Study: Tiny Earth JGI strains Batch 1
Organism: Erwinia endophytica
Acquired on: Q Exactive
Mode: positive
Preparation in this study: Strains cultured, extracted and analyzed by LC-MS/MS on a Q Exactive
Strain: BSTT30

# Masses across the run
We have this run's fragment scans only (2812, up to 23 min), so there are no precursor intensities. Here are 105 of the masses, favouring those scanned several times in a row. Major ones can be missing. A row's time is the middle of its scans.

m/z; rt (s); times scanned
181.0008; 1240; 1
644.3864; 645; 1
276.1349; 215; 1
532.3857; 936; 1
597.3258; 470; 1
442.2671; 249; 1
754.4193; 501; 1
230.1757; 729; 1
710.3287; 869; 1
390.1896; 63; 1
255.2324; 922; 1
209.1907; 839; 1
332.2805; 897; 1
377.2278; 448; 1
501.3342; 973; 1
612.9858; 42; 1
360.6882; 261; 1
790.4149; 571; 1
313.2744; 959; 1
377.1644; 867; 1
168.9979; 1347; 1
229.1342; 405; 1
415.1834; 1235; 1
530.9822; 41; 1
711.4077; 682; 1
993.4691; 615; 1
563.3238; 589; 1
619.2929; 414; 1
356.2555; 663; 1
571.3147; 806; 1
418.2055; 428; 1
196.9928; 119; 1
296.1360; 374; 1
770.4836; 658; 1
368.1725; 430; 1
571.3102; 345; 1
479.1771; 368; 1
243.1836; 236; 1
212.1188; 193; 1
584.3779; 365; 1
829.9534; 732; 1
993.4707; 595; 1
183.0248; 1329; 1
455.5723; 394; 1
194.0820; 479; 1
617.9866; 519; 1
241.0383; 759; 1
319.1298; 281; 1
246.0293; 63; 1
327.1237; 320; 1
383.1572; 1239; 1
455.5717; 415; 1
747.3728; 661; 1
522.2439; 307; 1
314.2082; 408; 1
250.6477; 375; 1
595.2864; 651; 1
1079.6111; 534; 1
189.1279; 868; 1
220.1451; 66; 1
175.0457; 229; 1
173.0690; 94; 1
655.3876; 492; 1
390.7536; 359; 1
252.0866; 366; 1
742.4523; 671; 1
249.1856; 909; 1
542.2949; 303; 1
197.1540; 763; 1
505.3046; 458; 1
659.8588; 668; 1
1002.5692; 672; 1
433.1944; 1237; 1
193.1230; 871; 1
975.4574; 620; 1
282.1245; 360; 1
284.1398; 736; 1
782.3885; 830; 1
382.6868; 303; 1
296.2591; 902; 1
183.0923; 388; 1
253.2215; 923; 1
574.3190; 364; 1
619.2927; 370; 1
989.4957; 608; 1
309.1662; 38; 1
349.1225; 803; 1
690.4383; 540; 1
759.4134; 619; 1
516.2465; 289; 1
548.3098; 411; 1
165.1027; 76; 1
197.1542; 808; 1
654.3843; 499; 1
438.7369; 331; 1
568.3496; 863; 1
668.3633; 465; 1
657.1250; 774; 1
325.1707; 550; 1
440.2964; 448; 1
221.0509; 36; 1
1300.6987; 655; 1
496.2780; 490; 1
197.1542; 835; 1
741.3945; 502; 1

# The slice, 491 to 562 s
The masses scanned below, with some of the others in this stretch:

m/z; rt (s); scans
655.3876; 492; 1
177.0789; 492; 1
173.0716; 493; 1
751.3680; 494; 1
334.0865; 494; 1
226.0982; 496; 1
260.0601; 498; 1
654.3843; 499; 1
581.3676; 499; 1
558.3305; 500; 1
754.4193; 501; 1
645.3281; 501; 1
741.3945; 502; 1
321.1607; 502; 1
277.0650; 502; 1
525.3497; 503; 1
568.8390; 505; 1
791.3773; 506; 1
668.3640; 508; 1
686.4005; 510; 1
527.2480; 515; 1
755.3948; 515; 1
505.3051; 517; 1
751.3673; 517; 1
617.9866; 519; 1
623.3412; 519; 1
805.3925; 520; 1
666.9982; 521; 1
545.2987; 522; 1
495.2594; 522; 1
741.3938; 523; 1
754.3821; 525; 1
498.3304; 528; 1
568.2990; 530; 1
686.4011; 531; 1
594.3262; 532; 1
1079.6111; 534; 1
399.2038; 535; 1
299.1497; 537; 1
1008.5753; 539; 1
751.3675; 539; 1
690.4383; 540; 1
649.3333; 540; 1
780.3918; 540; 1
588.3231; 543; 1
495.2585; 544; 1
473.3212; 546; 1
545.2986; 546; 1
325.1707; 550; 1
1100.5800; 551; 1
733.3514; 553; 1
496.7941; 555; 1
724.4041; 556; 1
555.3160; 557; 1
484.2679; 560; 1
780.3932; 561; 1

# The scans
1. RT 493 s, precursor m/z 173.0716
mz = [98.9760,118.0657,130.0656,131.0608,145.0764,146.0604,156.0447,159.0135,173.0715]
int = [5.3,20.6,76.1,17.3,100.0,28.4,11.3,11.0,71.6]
Ion formula C10H9N2O+; adduct and structure open.
Fragment ions: 118.0657 C8H8N+ | 130.0656 C9H8N+ | 131.0608 C8H7N2+ | 145.0764 C9H9N2+ | 146.0604 C9H8NO+ | 156.0447 C10H6NO+ | 173.0715 precursor

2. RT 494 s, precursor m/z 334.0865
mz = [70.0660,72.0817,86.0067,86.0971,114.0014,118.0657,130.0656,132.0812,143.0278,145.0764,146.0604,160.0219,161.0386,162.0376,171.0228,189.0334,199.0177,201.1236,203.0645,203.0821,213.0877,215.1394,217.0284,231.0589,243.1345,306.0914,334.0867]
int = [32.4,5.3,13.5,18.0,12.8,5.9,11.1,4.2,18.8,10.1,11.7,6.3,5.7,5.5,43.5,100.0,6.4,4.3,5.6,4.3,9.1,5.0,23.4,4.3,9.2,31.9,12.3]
Likely formula C15H15N3O4S ([M+H]+, ion C15H16N3O4S+).
Fragment ions: 70.0660 C4H8N+ | 72.0817 C4H10N+ | 86.0067 C3H4NS+ | 114.0014 C4H4NOS+ | 118.0657 C8H8N+ | 130.0656 C9H8N+ | 132.0812 C9H10N+ | 143.0278 C5H7N2OS+ | 145.0764 C9H9N2+ | 146.0604 C9H8NO+ | 160.0219 C9H6NS+ | 162.0376 C9H8NS+ | 199.0177 C7H7N2O3S+ | 203.0645 C11H11N2S+ | 203.0821 C11H11N2O2+ | 213.0877 C9H13N2O4+ | 217.0284 C7H9N2O4S+ | 231.0589 C12H11N2OS+ | 306.0914 C14H16N3O3S+ | 334.0867 precursor
Possible structures for C15H15N3O4S [M+H]+ (probability): O=C(O)CNC(=O)C1CSC(c2c[nH]c3ccccc23)C(=O)N1 (in silico): 15% | O=CN1C(C(=O)NCC(=O)O)CSC1c1c[nH]c2ccccc12 (in silico): 3% | none of these: 82%

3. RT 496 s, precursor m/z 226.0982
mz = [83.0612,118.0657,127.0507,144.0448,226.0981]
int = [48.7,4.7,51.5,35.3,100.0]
Likely formula C13H11N3O ([M+H]+, ion C13H12N3O+).
Fragment ions: 83.0612 C4H7N2+ | 118.0657 C8H8N+ | 144.0448 C9H6NO+ | 226.0981 precursor
Possible structures for C13H11N3O [M+H]+ (probability): 1H-indol-3-yl-(1-methylimidazol-2-yl)methanone, Cn1ccnc1C(=O)c1c[nH]c2ccccc12: 15% | Cc1c[nH]c(C(=O)c2c[nH]c3ccccc23)n1 (in silico): 3% | none of these: 82%

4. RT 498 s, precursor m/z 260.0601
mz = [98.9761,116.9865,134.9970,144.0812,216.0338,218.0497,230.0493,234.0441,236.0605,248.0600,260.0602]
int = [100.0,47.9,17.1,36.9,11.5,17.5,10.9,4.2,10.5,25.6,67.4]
Mass differences fit CH2O to 230.0493, C2H2O to 218.0497. Fragments with one fitting formula: 144.0812 C10H10N+.

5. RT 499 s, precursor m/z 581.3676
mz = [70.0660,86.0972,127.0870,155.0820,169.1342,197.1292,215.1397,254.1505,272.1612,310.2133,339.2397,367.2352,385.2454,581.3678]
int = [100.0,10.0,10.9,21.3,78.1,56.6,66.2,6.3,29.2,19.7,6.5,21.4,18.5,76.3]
Likely formula C28H48N6O7 ([M+H]+, ion C28H49N6O7+).
Fragment ions: 70.0660 C4H8N+ | 86.0972 C5H12N+ | 127.0870 C6H11N2O+ | 155.0820 C7H11N2O2+ | 169.1342 C9H17N2O+ | 197.1292 C10H17N2O2+ | 215.1397 C10H19N2O3+ | 254.1505 C12H20N3O3+ | 272.1612 C12H22N3O4+ | 310.2133 C16H28N3O3+ | 367.2352 C18H31N4O4+ | 385.2454 C18H33N4O5+ | 581.3678 precursor
Possible structures for C28H48N6O7 [M+H]+ (probability): CC(C)CC(NC(=O)C(NC(=O)C1CCCN1)C(C)C)C(=O)NCC(=O)N1CCCC1C(=O)NC(C(=O)O)C(C)C: 42% | none of these: 58%

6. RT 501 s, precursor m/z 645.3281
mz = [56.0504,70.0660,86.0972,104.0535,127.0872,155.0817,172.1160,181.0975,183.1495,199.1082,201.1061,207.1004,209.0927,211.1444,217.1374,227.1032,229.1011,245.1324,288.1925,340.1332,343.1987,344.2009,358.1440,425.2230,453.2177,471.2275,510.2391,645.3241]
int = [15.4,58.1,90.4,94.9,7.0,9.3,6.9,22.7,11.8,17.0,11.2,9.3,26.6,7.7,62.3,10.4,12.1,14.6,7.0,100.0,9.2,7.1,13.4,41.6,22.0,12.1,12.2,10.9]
Likely formula C28H48N6O9S ([M+H]+, ion C28H49N6O9S+).
Fragment ions: 56.0504 C3H6N+ | 70.0660 C4H8N+ | 86.0972 C5H12N+ | 104.0535 C4H10NS+ | 127.0872 C6H11N2O+ | 155.0817 C7H11N2O2+ | 172.1160 C9H18NS+ | 181.0975 C9H13N2O2+ | 183.1495 C10H19N2O+ | 199.1082 C9H15N2O3+ | 201.1061 C9H17N2OS+ | 207.1004 C8H11N6O+ | 209.0927 C10H13N2O3+ | 211.1444 C11H19N2O2+ | 217.1374 C10H21N2OS+ | 227.1032 C10H15N2O4+ | 288.1925 C13H26N3O4+ | 340.1332 C15H22N3O4S+ | 343.1987 C15H27N4O5+ | 344.2009 C16H30N3O3S+ | 358.1440 C15H24N3O5S+ | 471.2275 C21H35N4O6S+ | 510.2391 C23H36N5O6S+ | 645.3241 precursor

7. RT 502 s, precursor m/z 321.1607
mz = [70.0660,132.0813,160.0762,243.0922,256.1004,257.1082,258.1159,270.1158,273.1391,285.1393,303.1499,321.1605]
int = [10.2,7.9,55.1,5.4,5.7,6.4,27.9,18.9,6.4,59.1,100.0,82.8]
Tentatively OCCc1c(-c2[nH]c3ccccc3c2CCO)[nH]c2ccccc12 (C20H20N2O2, [M+H]+).
Fragment ions: 70.0660 C4H8N+ | 132.0813 C9H10N+ | 160.0762 C10H10NO+ | 243.0922 C17H11N2+ | 257.1082 C18H13N2+ | 258.1159 C18H14N2+• | 270.1158 C19H14N2+• | 273.1391 C19H17N2+ | 285.1393 C20H17N2+ | 303.1499 C20H19N2O+ | 321.1605 precursor
Possible structures for C20H20N2O2 [M+H]+ (probability): OCCc1c(-c2[nH]c3ccccc3c2CCO)[nH]c2ccccc12: 52% | CC(O)(c1[nH]c2ccccc2c1CCO)c1c[nH]c2ccccc12 (in silico): 3% | none of these: 45%

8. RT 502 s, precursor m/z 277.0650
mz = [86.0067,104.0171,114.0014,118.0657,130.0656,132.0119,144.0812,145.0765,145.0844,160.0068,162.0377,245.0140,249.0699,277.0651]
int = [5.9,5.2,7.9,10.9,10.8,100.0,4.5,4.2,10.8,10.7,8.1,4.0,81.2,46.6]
Likely formula C13H12N2O3S ([M+H]+, ion C13H13N2O3S+).
Fragment ions: 86.0067 C3H4NS+ | 104.0171 C3H6NOS+ | 114.0014 C4H4NOS+ | 118.0657 C8H8N+ | 130.0656 C9H8N+ | 132.0119 C4H6NO2S+ | 144.0812 C10H10N+ | 145.0765 C9H9N2+ | 160.0068 C5H6NO3S+ | 162.0377 C9H8NS+ | 249.0699 C12H13N2O2S+ | 277.0651 precursor
Possible structures for C13H12N2O3S [M+H]+ (probability): O=C(O)C1CSC(c2c[nH]c3ccccc23)C(=O)N1 (in silico): 9% | O=C(O)C1CSC(=O)C(c2c[nH]c3ccccc23)N1 (in silico): 4% | none of these: 87%

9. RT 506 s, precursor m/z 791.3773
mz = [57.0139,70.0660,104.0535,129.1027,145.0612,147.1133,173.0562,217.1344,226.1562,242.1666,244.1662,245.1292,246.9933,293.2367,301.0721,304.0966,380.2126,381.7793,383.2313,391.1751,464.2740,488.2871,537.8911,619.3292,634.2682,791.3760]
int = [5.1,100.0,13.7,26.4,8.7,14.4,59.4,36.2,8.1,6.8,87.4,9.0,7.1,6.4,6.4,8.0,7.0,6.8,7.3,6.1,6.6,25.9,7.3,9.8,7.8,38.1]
Fragments with one fitting formula: 173.0562 C6H9N2O4+, 147.1133 C6H15N2O2+, 145.0612 C5H9N2O3+, 129.1027 C6H13N2O+.

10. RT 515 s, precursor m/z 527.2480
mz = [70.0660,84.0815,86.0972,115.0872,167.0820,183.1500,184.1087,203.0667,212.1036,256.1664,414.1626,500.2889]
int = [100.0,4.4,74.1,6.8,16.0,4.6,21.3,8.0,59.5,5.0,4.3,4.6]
Likely formula C22H34N6O9 ([M+H]+, ion C22H35N6O9+).
Fragment ions: 70.0660 C4H8N+ | 84.0815 C5H10N+ | 86.0972 C5H12N+ | 115.0872 C5H11N2O+ | 167.0820 C8H11N2O2+ | 183.1500 C10H19N2O+ | 184.1087 C8H14N3O2+ | 203.0667 C7H11N2O5+ | 212.1036 C9H14N3O3+ | 256.1664 C12H22N3O3+ | 414.1626 C16H24N5O8+

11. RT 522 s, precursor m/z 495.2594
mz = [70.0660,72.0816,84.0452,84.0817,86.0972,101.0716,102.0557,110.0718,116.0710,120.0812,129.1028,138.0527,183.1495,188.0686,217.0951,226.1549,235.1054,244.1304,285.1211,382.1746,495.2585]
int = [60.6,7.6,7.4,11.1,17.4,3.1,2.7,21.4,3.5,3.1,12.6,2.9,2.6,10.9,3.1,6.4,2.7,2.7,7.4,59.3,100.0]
Likely formula C25H36N4O5 ([M+Na]+, ion C25H36N4NaO5+). Another ion of the same compound would help confirm this.
Fragment ions: 70.0660 C4H8N+ | 72.0816 C4H10N+ | 84.0452 C4H6NO+ | 84.0817 C5H10N+ | 86.0972 C5H12N+ | 101.0716 C4H9N2O+ | 102.0557 C4H8NO2+ | 110.0718 C5H8N3+ | 116.0710 C5H10NO2+ | 120.0812 C8H10N+ | 129.1028 C6H13N2O+ | 138.0527 C5H9NNaO2+ | 183.1495 C10H19N2O+ | 188.0686 C9H11NNaO2+ | 217.0951 C10H14N2NaO2+ | 244.1304 C10H18N3O4+ | 382.1746 C19H25N3NaO4+ | 495.2585 precursor

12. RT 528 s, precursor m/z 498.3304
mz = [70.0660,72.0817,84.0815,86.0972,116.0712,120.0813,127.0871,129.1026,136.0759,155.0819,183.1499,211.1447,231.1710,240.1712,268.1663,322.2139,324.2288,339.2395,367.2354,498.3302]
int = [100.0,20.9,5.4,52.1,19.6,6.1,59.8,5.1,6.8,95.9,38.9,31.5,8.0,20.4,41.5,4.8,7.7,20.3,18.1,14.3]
Likely formula C24H43N5O6 ([M+H]+, ion C24H44N5O6+).
Fragment ions: 70.0660 C4H8N+ | 72.0817 C4H10N+ | 84.0815 C5H10N+ | 86.0972 C5H12N+ | 116.0712 C5H10NO2+ | 120.0813 C8H10N+ | 127.0871 C6H11N2O+ | 129.1026 C6H13N2O+ | 136.0759 C8H10NO+ | 155.0819 C7H11N2O2+ | 183.1499 C10H19N2O+ | 211.1447 C11H19N2O2+ | 231.1710 C11H23N2O3+ | 240.1712 C12H22N3O2+ | 268.1663 C13H22N3O3+ | 322.2139 C17H28N3O3+ | 324.2288 C17H30N3O3+ | 339.2395 C17H31N4O3+ | 367.2354 C18H31N4O4+ | 498.3302 precursor

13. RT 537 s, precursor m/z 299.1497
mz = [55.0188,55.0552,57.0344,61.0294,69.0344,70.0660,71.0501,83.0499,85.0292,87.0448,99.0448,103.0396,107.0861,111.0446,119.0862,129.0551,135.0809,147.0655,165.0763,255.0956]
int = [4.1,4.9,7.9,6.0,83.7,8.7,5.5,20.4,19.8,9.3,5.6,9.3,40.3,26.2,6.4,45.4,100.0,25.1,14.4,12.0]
Likely formula C15H22O6 ([M+H]+, ion C15H23O6+).
Fragment ions: 55.0188 C3H3O+ | 55.0552 C4H7+ | 57.0344 C3H5O+ | 61.0294 C2H5O2+ | 69.0344 C4H5O+ | 71.0501 C4H7O+ | 83.0499 C5H7O+ | 85.0292 C4H5O2+ | 87.0448 C4H7O2+ | 99.0448 C5H7O2+ | 103.0396 C4H7O3+ | 107.0861 C8H11+ | 111.0446 C6H7O2+ | 119.0862 C9H11+ | 129.0551 C6H9O3+ | 135.0809 C9H11O+ | 147.0655 C6H11O4+ | 165.0763 C6H13O5+
Possible structures for C15H22O6 [M+H]+ (probability): Cc1ccc(C2OCC(O)C(C(O)C(O)CO)O2)cc1C: 14% | Cc1ccc(C2OC(CO)C(O)C(C(O)CO)O2)cc1C: 11% | Cc1ccc(C2OCC(O)C(C(O)C(O)CO)O2)c(C)c1: 5% | none of these: 70%

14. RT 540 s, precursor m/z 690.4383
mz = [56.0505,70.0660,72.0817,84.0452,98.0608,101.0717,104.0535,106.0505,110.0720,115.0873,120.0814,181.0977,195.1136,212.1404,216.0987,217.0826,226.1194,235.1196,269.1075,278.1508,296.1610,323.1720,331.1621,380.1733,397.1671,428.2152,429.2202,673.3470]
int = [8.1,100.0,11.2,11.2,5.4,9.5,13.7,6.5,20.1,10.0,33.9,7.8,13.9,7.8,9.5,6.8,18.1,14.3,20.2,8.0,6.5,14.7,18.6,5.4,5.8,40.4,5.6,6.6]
Tentative composition C34H57N8O7+. The selected precursor is its M+1 isotope peak.

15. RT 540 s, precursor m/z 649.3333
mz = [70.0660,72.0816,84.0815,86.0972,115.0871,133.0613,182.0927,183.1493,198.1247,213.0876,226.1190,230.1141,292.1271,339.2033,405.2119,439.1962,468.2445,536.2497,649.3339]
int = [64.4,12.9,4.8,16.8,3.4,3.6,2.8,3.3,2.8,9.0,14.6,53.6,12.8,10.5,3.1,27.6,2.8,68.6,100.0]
Tentatively Isoleucine, L-prolyl-phenylalanyl-prolylglycyl-prolyl-, CCC(C)C(NC(=O)C1CCCN1C(=O)CNC(=O)C1CCCN1C(=O)C(Cc1ccccc1)NC(=O)C1CCCN1)C(=O)O or a related isomer (C32H46N6O7, [M+Na]+). Likely class: Polypeptides. Another ion of the same compound would help confirm this.
Fragment ions: 70.0660 C4H8N+ | 72.0816 C4H10N+ | 84.0815 C5H10N+ | 86.0972 C5H12N+ | 115.0871 C5H11N2O+ | 133.0613 C4H9N2O3+ | 182.0927 C8H12N3O2+ | 183.1493 C10H19N2O+ | 198.1247 C9H16N3O2+ | 226.1190 C10H16N3O3+ | 230.1141 C9H16N3O4+ | 339.2033 C16H27N4O4+ | 468.2445 C19H35N5NaO7+ | 536.2497 C26H35N5NaO6+ | 649.3339 precursor

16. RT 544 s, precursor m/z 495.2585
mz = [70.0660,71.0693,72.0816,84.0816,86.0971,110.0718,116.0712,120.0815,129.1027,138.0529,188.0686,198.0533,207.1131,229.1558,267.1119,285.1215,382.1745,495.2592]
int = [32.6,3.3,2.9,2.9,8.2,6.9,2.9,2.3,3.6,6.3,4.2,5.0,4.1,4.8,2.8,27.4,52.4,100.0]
Fragments with one fitting formula: 129.1027 C6H13N2O+, 116.0712 C5H10NO2+, 110.0718 C5H8N3+, 86.0971 C5H12N+. Possible markers: 86.0971 (leucine or isoleucine immonium).

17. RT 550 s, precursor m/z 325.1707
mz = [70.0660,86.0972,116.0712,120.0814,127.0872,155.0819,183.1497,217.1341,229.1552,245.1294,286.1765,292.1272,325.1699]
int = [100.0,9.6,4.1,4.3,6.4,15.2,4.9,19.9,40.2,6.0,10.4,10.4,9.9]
Fragments with one fitting formula: 155.0819 C7H11N2O2+, 127.0872 C6H11N2O+, 86.0972 C5H12N+.

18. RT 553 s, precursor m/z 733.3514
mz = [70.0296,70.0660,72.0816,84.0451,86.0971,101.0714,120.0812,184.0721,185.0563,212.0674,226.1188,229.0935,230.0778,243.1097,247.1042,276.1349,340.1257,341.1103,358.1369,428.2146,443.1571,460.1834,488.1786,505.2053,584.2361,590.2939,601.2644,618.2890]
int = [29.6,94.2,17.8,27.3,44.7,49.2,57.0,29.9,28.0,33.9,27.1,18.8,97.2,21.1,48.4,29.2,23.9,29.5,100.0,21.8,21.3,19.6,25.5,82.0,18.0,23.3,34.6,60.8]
Likely formula C33H48N8O11 ([M+H]+, ion C33H49N8O11+).
Fragment ions: 70.0296 C3H4NO+ | 70.0660 C4H8N+ | 72.0816 C4H10N+ | 84.0451 C4H6NO+ | 86.0971 C5H12N+ | 101.0714 C4H9N2O+ | 120.0812 C8H10N+ | 185.0563 C7H9N2O4+ | 212.0674 C8H10N3O4+ | 226.1188 C10H16N3O3+ | 230.0778 C8H12N3O5+ | 243.1097 C9H15N4O4+ | 247.1042 C8H15N4O5+ | 276.1349 C14H18N3O3+ | 341.1103 C13H17N4O7+ | 358.1369 C13H20N5O7+ | 488.1786 C22H26N5O8+ | 505.2053 C22H29N6O8+ | 584.2361 C28H34N5O9+ | 590.2939 C27H40N7O8+ | 601.2644 C28H37N6O9+ | 618.2890 C28H40N7O9+

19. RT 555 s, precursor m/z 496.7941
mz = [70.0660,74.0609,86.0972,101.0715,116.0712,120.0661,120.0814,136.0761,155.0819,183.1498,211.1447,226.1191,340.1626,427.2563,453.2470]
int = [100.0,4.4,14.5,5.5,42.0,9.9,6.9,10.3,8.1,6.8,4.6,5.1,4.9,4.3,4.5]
Fragments with one fitting formula: 155.0819 C7H11N2O2+, 136.0761 C8H10NO+, 120.0814 C8H10N+, 120.0661 C4H10NO3+, 116.0712 C5H10NO2+, 101.0715 C4H9N2O+, 86.0972 C5H12N+.

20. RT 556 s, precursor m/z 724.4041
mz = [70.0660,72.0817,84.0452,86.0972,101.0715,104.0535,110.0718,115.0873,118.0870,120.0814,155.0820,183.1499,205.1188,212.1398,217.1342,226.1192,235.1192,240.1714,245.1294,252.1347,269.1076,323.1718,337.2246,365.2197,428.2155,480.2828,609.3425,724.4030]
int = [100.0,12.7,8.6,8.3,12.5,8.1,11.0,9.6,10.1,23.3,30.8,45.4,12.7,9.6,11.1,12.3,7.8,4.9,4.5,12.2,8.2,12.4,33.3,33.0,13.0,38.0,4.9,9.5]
Likely formula C37H53N7O8 ([M+H]+, ion C37H54N7O8+). Likely class: Polypeptides.
Fragment ions: 70.0660 C4H8N+ | 72.0817 C4H10N+ | 84.0452 C4H6NO+ | 86.0972 C5H12N+ | 101.0715 C4H9N2O+ | 110.0718 C5H8N3+ | 115.0873 C5H11N2O+ | 118.0870 C5H12NO2+ | 120.0814 C8H10N+ | 155.0820 C7H11N2O2+ | 183.1499 C10H19N2O+ | 205.1188 C8H17N2O4+ | 212.1398 C10H18N3O2+ | 217.1342 C13H17N2O+ | 226.1192 C10H16N3O3+ | 240.1714 C12H22N3O2+ | 245.1294 C14H17N2O2+ | 252.1347 C12H18N3O3+ | 269.1076 C19H13N2+ | 337.2246 C17H29N4O3+ | 365.2197 C18H29N4O4+ | 428.2155 C18H30N5O7+ | 480.2828 C23H38N5O6+ | 724.4030 precursor
Possible structures for C37H53N7O8 [M+H]+ (probability): CCC(C)C(NC(=O)C1CCCN1C(=O)CNC(=O)C1CCCN1C(=O)C(Cc1ccccc1)NC(=O)C1CCCN1)C(=O)N1CCCC1C(=O)O (in silico): 9% | CC(C)CC(NC(=O)C1CCCN1C(=O)CNC(=O)C1CCCN1C(=O)C(Cc1ccccc1)NC(=O)C1CCCN1)C(=O)N1CCCC1C(=O)O (in silico): 3% | none of these: 88%

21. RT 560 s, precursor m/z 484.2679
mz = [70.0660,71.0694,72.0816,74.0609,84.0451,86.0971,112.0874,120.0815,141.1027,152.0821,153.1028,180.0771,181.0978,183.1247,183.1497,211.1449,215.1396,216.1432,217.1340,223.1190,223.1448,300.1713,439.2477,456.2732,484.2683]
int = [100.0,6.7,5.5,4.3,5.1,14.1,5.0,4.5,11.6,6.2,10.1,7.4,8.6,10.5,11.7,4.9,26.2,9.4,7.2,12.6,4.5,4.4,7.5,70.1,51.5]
Likely formula C24H33N7O4 ([M+H]+, ion C24H34N7O4+).
Fragment ions: 70.0660 C4H8N+ | 72.0816 C4H10N+ | 74.0609 C3H8NO+ | 84.0451 C4H6NO+ | 86.0971 C5H12N+ | 112.0874 C5H10N3+ | 120.0815 C8H10N+ | 141.1027 C7H13N2O+ | 152.0821 C7H10N3O+ | 153.1028 C8H13N2O+ | 180.0771 C8H10N3O2+ | 181.0978 C9H13N2O2+ | 183.1247 C8H15N4O+ | 183.1497 C10H19N2O+ | 211.1449 C11H19N2O2+ | 215.1396 C10H19N2O3+ | 217.1340 C13H17N2O+ | 223.1190 C10H15N4O2+ | 223.1448 C12H19N2O2+ | 300.1713 C17H22N3O2+ | 439.2477 C23H31N6O3+ | 456.2732 C23H34N7O3+ | 484.2683 precursor

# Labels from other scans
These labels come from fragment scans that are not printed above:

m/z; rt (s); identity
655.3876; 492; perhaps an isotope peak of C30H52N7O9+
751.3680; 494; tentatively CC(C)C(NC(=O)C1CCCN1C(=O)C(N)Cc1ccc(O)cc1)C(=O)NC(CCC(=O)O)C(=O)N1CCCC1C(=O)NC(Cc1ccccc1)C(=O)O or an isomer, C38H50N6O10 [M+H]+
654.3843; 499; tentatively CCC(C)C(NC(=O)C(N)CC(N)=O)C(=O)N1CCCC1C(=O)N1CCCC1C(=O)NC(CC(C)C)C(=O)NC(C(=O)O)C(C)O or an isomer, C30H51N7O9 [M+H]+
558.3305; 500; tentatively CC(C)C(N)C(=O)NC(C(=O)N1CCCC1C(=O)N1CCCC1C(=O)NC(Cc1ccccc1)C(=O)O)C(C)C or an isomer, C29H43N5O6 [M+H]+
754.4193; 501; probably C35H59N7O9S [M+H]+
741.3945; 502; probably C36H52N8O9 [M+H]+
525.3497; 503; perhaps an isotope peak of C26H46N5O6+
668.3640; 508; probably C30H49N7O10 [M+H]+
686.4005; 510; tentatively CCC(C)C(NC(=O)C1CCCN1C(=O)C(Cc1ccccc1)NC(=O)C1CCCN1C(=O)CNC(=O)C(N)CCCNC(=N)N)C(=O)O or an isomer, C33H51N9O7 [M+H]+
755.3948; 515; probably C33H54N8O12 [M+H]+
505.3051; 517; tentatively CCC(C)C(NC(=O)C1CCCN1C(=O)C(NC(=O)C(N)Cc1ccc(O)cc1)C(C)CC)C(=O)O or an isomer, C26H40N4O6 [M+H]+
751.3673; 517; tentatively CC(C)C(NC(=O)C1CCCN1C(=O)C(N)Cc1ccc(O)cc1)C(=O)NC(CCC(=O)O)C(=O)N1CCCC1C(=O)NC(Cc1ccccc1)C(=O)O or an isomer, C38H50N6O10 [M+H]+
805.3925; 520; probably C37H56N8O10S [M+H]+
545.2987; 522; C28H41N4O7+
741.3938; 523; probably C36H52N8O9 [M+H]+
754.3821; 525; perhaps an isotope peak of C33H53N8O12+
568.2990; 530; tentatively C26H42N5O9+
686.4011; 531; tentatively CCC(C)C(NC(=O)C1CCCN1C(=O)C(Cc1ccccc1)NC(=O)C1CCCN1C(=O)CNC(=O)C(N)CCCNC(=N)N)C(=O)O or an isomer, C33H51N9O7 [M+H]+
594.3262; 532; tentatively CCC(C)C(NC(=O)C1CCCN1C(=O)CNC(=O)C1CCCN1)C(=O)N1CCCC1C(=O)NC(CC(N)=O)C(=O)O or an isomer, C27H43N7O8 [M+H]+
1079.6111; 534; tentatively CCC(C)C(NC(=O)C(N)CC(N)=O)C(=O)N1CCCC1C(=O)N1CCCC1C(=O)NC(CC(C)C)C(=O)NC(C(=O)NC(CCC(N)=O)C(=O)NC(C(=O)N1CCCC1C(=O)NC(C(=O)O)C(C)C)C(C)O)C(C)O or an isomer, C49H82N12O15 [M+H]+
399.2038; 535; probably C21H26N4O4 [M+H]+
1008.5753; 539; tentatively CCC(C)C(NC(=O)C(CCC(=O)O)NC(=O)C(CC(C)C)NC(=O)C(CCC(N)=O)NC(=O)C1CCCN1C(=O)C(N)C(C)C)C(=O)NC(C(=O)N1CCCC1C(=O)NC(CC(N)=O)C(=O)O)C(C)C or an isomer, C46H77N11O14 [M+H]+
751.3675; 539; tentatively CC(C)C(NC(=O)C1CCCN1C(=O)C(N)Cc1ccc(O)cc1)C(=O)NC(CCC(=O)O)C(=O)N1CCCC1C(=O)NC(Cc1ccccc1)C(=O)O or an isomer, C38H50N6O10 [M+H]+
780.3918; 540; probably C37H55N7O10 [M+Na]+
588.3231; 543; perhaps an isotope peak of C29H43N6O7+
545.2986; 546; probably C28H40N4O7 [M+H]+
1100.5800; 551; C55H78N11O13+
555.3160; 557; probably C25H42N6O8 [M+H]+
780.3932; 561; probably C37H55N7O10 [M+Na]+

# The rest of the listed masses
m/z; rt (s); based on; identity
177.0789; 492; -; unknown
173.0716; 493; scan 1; C10H9N2O+
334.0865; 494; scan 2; probably C15H15N3O4S [M+H]+
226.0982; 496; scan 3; probably C13H11N3O [M+H]+
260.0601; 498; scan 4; unknown
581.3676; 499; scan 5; probably C28H48N6O7 [M+H]+
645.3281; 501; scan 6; probably C28H48N6O9S [M+H]+
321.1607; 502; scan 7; tentatively OCCc1c(-c2[nH]c3ccccc3c2CCO)[nH]c2ccccc12, C20H20N2O2 [M+H]+
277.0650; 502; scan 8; probably C13H12N2O3S [M+H]+
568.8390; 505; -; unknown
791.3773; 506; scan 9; unknown
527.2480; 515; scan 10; probably C22H34N6O9 [M+H]+
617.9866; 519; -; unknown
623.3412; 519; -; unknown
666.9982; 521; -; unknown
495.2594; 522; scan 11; probably C25H36N4O5 [M+Na]+
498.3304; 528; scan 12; probably C24H43N5O6 [M+H]+
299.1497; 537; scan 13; probably C15H22O6 [M+H]+
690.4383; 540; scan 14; perhaps an isotope peak of C34H57N8O7+
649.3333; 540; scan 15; tentatively Isoleucine, L-prolyl-phenylalanyl-prolylglycyl-prolyl- or an isomer, C32H46N6O7 [M+Na]+
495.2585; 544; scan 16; unknown
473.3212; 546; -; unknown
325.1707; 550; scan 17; unknown
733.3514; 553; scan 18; probably C33H48N8O11 [M+H]+
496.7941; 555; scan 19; unknown
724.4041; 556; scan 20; probably C37H53N7O8 [M+H]+
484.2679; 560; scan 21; probably C24H33N7O4 [M+H]+